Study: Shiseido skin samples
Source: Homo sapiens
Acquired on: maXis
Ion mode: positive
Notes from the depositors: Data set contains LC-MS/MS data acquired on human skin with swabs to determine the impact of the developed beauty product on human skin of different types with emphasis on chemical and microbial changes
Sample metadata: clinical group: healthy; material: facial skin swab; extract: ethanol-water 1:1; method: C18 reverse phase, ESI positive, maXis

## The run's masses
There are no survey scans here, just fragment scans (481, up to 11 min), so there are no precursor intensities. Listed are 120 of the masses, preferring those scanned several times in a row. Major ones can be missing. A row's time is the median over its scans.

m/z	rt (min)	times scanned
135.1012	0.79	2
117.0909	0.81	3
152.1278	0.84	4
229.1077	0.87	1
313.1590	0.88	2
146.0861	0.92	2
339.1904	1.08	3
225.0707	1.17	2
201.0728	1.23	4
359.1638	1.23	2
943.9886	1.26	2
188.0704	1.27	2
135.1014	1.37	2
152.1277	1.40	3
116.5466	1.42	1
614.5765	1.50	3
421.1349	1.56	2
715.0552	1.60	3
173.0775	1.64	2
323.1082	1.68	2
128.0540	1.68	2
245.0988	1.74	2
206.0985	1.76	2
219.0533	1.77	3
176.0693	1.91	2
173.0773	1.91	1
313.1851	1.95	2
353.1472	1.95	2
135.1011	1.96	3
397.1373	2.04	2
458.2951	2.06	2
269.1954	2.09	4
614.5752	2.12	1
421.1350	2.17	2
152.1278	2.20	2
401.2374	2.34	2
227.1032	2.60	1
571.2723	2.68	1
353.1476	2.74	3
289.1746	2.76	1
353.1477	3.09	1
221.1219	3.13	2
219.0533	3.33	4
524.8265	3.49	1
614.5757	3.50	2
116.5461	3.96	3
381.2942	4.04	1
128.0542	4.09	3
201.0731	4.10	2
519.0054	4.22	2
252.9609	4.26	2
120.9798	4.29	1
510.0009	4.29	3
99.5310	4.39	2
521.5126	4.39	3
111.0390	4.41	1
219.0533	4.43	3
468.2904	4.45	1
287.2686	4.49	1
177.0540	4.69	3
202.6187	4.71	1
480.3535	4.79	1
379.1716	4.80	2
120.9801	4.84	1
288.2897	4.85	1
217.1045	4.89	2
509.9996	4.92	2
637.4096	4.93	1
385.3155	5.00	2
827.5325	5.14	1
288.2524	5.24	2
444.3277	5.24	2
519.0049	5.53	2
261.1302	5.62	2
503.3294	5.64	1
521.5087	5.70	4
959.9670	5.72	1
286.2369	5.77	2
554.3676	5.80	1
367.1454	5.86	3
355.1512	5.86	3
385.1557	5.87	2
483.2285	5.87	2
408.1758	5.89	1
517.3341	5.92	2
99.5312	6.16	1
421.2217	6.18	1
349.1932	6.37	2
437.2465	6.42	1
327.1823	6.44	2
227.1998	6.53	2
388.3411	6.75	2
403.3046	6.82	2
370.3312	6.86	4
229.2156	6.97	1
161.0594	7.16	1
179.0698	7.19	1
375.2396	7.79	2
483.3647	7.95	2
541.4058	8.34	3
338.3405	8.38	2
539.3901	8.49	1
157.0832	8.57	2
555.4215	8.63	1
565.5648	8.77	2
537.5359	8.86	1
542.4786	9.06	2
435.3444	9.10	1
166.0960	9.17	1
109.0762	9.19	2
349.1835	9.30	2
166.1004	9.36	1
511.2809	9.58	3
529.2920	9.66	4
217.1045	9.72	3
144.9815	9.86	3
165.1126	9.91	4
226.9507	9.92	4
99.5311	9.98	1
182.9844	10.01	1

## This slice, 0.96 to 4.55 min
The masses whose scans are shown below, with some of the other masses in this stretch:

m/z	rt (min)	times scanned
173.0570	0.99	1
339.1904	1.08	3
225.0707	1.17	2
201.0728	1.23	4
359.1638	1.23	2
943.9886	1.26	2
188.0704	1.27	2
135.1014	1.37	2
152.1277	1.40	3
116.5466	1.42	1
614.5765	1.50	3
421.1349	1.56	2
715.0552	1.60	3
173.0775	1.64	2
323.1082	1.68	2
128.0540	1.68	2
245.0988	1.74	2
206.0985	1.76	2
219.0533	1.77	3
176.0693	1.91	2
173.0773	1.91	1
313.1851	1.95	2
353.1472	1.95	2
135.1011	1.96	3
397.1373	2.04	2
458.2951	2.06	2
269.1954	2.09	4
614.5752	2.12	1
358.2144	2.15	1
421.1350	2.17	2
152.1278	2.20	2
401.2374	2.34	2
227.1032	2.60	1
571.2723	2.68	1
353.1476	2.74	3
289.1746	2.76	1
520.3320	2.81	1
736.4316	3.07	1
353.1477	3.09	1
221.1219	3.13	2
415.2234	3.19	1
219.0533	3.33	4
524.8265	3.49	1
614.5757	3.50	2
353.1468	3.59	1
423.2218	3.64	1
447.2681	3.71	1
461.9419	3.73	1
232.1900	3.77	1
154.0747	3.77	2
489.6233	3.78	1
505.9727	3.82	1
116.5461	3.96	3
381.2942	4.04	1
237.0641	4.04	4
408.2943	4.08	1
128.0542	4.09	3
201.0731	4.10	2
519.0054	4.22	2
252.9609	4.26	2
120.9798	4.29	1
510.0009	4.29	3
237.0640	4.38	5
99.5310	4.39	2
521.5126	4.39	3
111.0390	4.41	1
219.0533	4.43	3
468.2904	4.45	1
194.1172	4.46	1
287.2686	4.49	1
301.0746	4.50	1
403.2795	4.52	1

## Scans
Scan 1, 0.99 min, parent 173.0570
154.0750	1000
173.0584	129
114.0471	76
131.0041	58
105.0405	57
Best ion formula, uncertain: C6H14KO3+. Another ion of the same compound would help confirm this. Some main peaks are unassigned, so the spectrum may be mixed.

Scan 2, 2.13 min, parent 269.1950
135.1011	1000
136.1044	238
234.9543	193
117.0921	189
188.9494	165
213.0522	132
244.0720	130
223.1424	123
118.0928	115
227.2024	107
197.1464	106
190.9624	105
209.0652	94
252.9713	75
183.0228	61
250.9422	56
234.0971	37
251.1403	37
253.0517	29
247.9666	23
Ion formula C12H29O6+; adduct and structure open. A better scan would help confirm this. Some main peaks are unassigned, so the spectrum may be mixed.

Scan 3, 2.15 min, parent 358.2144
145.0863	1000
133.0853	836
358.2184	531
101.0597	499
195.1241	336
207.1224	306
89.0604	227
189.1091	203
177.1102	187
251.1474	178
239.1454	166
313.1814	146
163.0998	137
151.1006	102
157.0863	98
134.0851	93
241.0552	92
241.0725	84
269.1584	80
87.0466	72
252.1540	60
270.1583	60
Best ion formula, uncertain: C15H33O9+. The selected precursor is its M+1 isotope peak. Confidence 0.72.

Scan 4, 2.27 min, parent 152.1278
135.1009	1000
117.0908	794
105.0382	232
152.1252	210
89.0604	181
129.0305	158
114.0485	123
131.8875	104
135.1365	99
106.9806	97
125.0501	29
C6H18NO3+; most likely C6H14O3 as [M+NH4]+. No structure assigned. Confidence 0.78. Class: Organooxygen compounds.
Chance of each structure for C6H14O3 [M+NH4]+: 1,1'-oxydi-2-propanol, CC(O)COCC(C)O 0.17; poly(propylene glycol) macromolecule, CC(O)COC(C)CO 0.12; 3-(3-hydroxypropoxy)propan-1-ol, OCCCOCCCO 0.07; not listed 0.64
Annotated peaks: 135.1009 = C6H15O3+ loss of NH3; 117.0908 = C6H13O2+ loss of H2O + NH3; 89.0604 = C4H9O2+

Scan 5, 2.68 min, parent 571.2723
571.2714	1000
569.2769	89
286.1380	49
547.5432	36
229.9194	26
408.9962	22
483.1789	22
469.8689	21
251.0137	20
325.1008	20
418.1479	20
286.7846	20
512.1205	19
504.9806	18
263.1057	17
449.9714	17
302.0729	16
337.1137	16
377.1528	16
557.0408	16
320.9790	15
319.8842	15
Best ion formula, uncertain: C23H48KO13+. Another ion of the same compound would help confirm this.

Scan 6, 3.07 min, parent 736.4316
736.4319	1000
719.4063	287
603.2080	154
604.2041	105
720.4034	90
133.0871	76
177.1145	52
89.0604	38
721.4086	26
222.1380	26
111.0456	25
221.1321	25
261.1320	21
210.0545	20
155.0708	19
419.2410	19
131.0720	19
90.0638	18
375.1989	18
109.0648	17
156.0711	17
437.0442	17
Losses from the precursor: NH3 to 719.4063. Small ions: 89.0604 C4H9O2+. No formula scored well. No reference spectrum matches.

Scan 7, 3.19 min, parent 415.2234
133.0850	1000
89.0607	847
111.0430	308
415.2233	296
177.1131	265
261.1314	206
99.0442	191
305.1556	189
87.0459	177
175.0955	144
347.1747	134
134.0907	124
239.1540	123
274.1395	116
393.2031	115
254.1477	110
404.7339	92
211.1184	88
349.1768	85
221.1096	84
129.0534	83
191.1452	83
Small ions: 89.0607 C4H9O2+, 87.0459 C4H7O2+. Possible markers: 89.0607 (polyethylene glycol unit). No formula scored well. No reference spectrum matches.

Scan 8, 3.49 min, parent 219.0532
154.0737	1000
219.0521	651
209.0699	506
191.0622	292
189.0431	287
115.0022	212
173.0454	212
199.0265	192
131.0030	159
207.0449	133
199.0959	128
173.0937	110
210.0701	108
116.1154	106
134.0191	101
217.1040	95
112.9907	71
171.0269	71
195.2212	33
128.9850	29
Losses from the precursor: CH2O to 189.0431. No formula scored well. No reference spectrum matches.

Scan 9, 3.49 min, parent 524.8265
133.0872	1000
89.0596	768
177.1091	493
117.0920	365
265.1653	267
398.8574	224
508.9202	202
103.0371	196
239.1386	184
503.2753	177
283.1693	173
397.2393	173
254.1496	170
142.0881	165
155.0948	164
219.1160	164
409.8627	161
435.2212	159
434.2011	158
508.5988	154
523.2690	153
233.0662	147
Small ions: 142.0881 C7H12NO2+, 89.0596 C4H9O2+. Possible markers: 89.0596 (polyethylene glycol unit). No formula scored well. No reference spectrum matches.

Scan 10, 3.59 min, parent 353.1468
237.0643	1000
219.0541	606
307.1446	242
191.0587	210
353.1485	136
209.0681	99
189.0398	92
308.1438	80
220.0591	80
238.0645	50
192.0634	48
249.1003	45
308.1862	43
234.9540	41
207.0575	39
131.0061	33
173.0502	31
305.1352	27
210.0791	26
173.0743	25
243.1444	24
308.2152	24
Best ion formula, uncertain: C20H21N2O4+. A better scan would help confirm this. Confidence 0.64.
Annotated peaks: 353.1485 = C20H21N2O4+ (precursor); 307.1446 = C19H19N2O2+ loss of CH2O2; 237.0643 = C14H9N2O2+; 191.0587 = C13H7N2+

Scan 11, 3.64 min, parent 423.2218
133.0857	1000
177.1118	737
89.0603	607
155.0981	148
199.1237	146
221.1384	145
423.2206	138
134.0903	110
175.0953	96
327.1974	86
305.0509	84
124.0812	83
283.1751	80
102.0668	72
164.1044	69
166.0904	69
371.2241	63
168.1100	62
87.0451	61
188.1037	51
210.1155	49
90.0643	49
Small ions: 89.0603 C4H9O2+, 87.0451 C4H7O2+. Possible markers: 89.0603 (polyethylene glycol unit). No formula scored well. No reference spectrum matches.

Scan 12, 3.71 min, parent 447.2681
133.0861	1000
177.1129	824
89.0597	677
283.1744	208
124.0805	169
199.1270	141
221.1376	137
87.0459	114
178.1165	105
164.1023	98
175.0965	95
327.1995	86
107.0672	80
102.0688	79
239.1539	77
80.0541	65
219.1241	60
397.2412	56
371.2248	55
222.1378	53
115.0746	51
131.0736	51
Small ions: 89.0597 C4H9O2+, 87.0459 C4H7O2+. Possible markers: 89.0597 (polyethylene glycol unit). No formula scored well. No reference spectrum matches.

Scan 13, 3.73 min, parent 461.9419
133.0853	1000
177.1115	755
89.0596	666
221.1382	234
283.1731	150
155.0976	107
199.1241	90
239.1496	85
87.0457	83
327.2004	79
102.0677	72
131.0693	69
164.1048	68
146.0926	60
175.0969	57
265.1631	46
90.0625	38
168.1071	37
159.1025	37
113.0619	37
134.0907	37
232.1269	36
Small ions: 89.0596 C4H9O2+, 87.0457 C4H7O2+. Possible markers: 89.0596 (polyethylene glycol unit). No formula scored well. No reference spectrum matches.

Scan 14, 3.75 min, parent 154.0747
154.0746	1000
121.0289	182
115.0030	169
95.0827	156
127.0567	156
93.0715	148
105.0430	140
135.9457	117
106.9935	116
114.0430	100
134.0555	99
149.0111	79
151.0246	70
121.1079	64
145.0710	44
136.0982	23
No formula scored well. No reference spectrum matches.

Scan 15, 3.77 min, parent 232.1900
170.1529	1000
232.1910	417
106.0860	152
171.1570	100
C12H26NO3+; most likely C12H25NO3 as [M+H]+. No structure assigned. Confidence 0.83.
Chance of each structure for C12H25NO3 [M+H]+: N-[2-(2-hydroxyethoxy)ethyl]octanamide, CCCCCCCC(=O)NCCOCCO 0.48; N-[2-(2-hydroxyethoxy)ethyl]-4-methylheptanamide, CCCC(C)CCC(=O)NCCOCCO 0.06; N-[2-(2-hydroxyethoxy)ethyl]-2-methylheptanamide, CCCCCC(C)C(=O)NCCOCCO 0.05; not listed 0.41
Annotated peaks: 232.1910 = C12H26NO3+ (precursor); 170.1529 = C10H20NO+ loss of C2H6O2; 106.0860 = C4H12NO2+

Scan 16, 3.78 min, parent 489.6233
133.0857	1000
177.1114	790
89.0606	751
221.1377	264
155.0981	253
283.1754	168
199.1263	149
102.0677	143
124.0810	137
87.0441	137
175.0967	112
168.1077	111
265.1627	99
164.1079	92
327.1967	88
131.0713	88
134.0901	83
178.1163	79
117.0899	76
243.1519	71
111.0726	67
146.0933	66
Small ions: 89.0606 C4H9O2+, 87.0441 C4H7O2+. Possible markers: 89.0606 (polyethylene glycol unit). No formula scored well. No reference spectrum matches.

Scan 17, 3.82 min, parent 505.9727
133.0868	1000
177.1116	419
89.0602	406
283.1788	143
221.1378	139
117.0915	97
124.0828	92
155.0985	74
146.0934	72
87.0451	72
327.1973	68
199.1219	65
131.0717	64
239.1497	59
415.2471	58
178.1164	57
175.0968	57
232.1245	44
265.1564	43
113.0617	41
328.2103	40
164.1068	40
Small ions: 89.0602 C4H9O2+, 87.0451 C4H7O2+. Possible markers: 89.0602 (polyethylene glycol unit). No formula scored well. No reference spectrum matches.

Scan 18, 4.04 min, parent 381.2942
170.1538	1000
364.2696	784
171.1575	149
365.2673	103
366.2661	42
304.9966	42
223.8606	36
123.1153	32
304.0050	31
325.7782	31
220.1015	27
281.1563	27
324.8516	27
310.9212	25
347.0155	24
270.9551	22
Losses from the precursor: NH3 to 364.2696. Formula candidates: C18H41N2O6+ 0.61. Assuming C18H41N2O6+: peaks explained: 365.2673 C17H37N2O6+, 364.2696 C18H38NO6+, 170.1538 C10H20NO+. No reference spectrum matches.

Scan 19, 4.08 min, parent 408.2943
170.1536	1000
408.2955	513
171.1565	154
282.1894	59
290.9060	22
Formula candidates: C20H42NO7+ 0.17. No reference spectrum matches.

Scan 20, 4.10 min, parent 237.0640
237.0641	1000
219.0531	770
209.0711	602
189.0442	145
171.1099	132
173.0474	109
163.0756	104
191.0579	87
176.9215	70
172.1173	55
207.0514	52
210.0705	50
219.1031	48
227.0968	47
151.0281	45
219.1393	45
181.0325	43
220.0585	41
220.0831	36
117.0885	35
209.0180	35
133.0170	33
Likely metal adduct ion. Confidence 0.87.

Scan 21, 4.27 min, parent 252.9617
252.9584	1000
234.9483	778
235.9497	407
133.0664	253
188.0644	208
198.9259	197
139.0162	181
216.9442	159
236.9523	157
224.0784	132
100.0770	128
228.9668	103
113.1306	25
Likely inorganic or metal-containing ion. A better scan would help confirm this. Confidence 0.67.

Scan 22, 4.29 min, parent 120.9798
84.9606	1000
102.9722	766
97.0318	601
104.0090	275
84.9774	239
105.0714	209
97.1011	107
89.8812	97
Likely calcium adduct ion: CaCH5O4+. A better scan would help confirm this. Confidence 0.78.

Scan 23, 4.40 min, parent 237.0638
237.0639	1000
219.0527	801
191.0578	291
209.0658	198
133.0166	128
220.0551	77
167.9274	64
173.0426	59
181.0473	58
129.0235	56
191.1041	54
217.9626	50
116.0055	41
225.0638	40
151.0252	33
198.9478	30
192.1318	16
Likely metal adduct ion. Confidence 0.87.

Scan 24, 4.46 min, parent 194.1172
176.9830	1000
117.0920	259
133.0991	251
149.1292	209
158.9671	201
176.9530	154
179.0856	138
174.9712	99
Best ion formula, uncertain: C11H16NO2+. Some main peaks are unassigned, so the spectrum may be mixed.

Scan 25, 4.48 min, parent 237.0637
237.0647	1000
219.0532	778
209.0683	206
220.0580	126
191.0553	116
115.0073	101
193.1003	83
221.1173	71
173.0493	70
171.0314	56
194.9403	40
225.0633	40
Likely metal adduct ion. A better scan would help confirm this. Confidence 0.85.

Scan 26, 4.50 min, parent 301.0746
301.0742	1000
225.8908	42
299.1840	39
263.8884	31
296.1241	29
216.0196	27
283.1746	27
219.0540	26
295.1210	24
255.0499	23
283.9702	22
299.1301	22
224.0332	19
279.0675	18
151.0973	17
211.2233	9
Best ion formula, uncertain: C18H15NaOP+. Another ion of the same compound would help confirm this.

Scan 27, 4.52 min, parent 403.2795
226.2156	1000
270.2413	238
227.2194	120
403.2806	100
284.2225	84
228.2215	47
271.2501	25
Best ion formula, uncertain: C20H39N2O6+. Confidence 0.67. Class: Carboxylic acids and derivatives.
Chance of each structure for C20H38N2O6 [M+H]+: CCCCCCCCCCCC(=O)N(CCO)CCN(CC(=O)O)CC(=O)O 0.28; CCCCCCCCCCCC(=O)NCCN(CCOCC(=O)O)CC(=O)O 0.10; not listed 0.62
Annotated peaks: 403.2806 = C20H39N2O6+ (precursor); 284.2225 = C16H30NO3+; 270.2413 = C16H32NO2+; 226.2156 = C14H28NO+

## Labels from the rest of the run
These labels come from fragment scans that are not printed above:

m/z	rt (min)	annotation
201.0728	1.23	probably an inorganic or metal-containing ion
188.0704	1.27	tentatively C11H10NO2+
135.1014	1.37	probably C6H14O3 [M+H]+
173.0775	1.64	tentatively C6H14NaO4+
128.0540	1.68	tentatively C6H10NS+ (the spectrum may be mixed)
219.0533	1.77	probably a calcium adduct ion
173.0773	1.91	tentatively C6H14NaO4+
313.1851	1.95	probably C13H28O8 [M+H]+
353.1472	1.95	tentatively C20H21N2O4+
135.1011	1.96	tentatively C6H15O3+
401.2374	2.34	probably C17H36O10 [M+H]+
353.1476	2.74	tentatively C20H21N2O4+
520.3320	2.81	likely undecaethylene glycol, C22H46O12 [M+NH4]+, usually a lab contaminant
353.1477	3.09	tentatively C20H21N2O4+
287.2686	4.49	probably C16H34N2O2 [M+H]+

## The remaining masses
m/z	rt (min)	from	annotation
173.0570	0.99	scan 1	tentatively C6H14KO3+ (the spectrum may be mixed)
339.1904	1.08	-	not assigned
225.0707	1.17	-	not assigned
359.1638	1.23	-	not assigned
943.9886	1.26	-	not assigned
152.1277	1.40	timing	probably [M+NH4]+ of the molecule that gives 135.1014 (C6H14O3)
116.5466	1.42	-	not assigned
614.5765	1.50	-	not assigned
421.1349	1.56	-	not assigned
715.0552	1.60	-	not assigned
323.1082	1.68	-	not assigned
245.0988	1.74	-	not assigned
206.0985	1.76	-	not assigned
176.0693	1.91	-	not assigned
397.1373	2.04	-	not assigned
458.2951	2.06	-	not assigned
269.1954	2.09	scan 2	probably C12H29O6+ (the spectrum may be mixed)
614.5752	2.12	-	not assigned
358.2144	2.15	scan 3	perhaps an isotope peak of C15H33O9+
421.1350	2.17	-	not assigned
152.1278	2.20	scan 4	probably C6H14O3 [M+NH4]+
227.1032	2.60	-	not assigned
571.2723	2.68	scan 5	tentatively C23H48KO13+
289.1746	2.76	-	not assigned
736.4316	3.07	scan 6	not assigned
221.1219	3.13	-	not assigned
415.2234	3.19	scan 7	not assigned
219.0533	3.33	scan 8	not assigned
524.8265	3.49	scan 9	not assigned
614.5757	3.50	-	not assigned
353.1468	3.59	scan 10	tentatively C20H21N2O4+
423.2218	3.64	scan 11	not assigned
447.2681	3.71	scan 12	not assigned
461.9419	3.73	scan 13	not assigned
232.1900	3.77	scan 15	probably C12H25NO3 [M+H]+
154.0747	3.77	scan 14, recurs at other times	not assigned (perhaps background, or a peak's tail)
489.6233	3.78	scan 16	not assigned
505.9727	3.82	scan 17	not assigned
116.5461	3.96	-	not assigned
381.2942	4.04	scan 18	not assigned
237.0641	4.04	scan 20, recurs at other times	probably a metal adduct ion (perhaps background, or a peak's tail)
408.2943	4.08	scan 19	not assigned
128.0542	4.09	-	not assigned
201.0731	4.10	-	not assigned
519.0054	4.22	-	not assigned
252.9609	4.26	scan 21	probably an inorganic or metal-containing ion
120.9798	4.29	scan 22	probably a calcium adduct ion
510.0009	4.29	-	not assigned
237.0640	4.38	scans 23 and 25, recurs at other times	probably a metal adduct ion (perhaps background, or a peak's tail)
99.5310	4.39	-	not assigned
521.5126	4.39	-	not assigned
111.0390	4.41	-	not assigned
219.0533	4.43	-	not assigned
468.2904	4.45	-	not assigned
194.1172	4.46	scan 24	tentatively C11H16NO2+ (the spectrum may be mixed)
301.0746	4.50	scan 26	tentatively C18H15NaOP+
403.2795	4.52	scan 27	tentatively C20H39N2O6+

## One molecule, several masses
- At 1.37 min, 2 masses probably come from one molecule, C6H14O3: 135.1014 [M+H]+ and 152.1277 [M+NH4]+.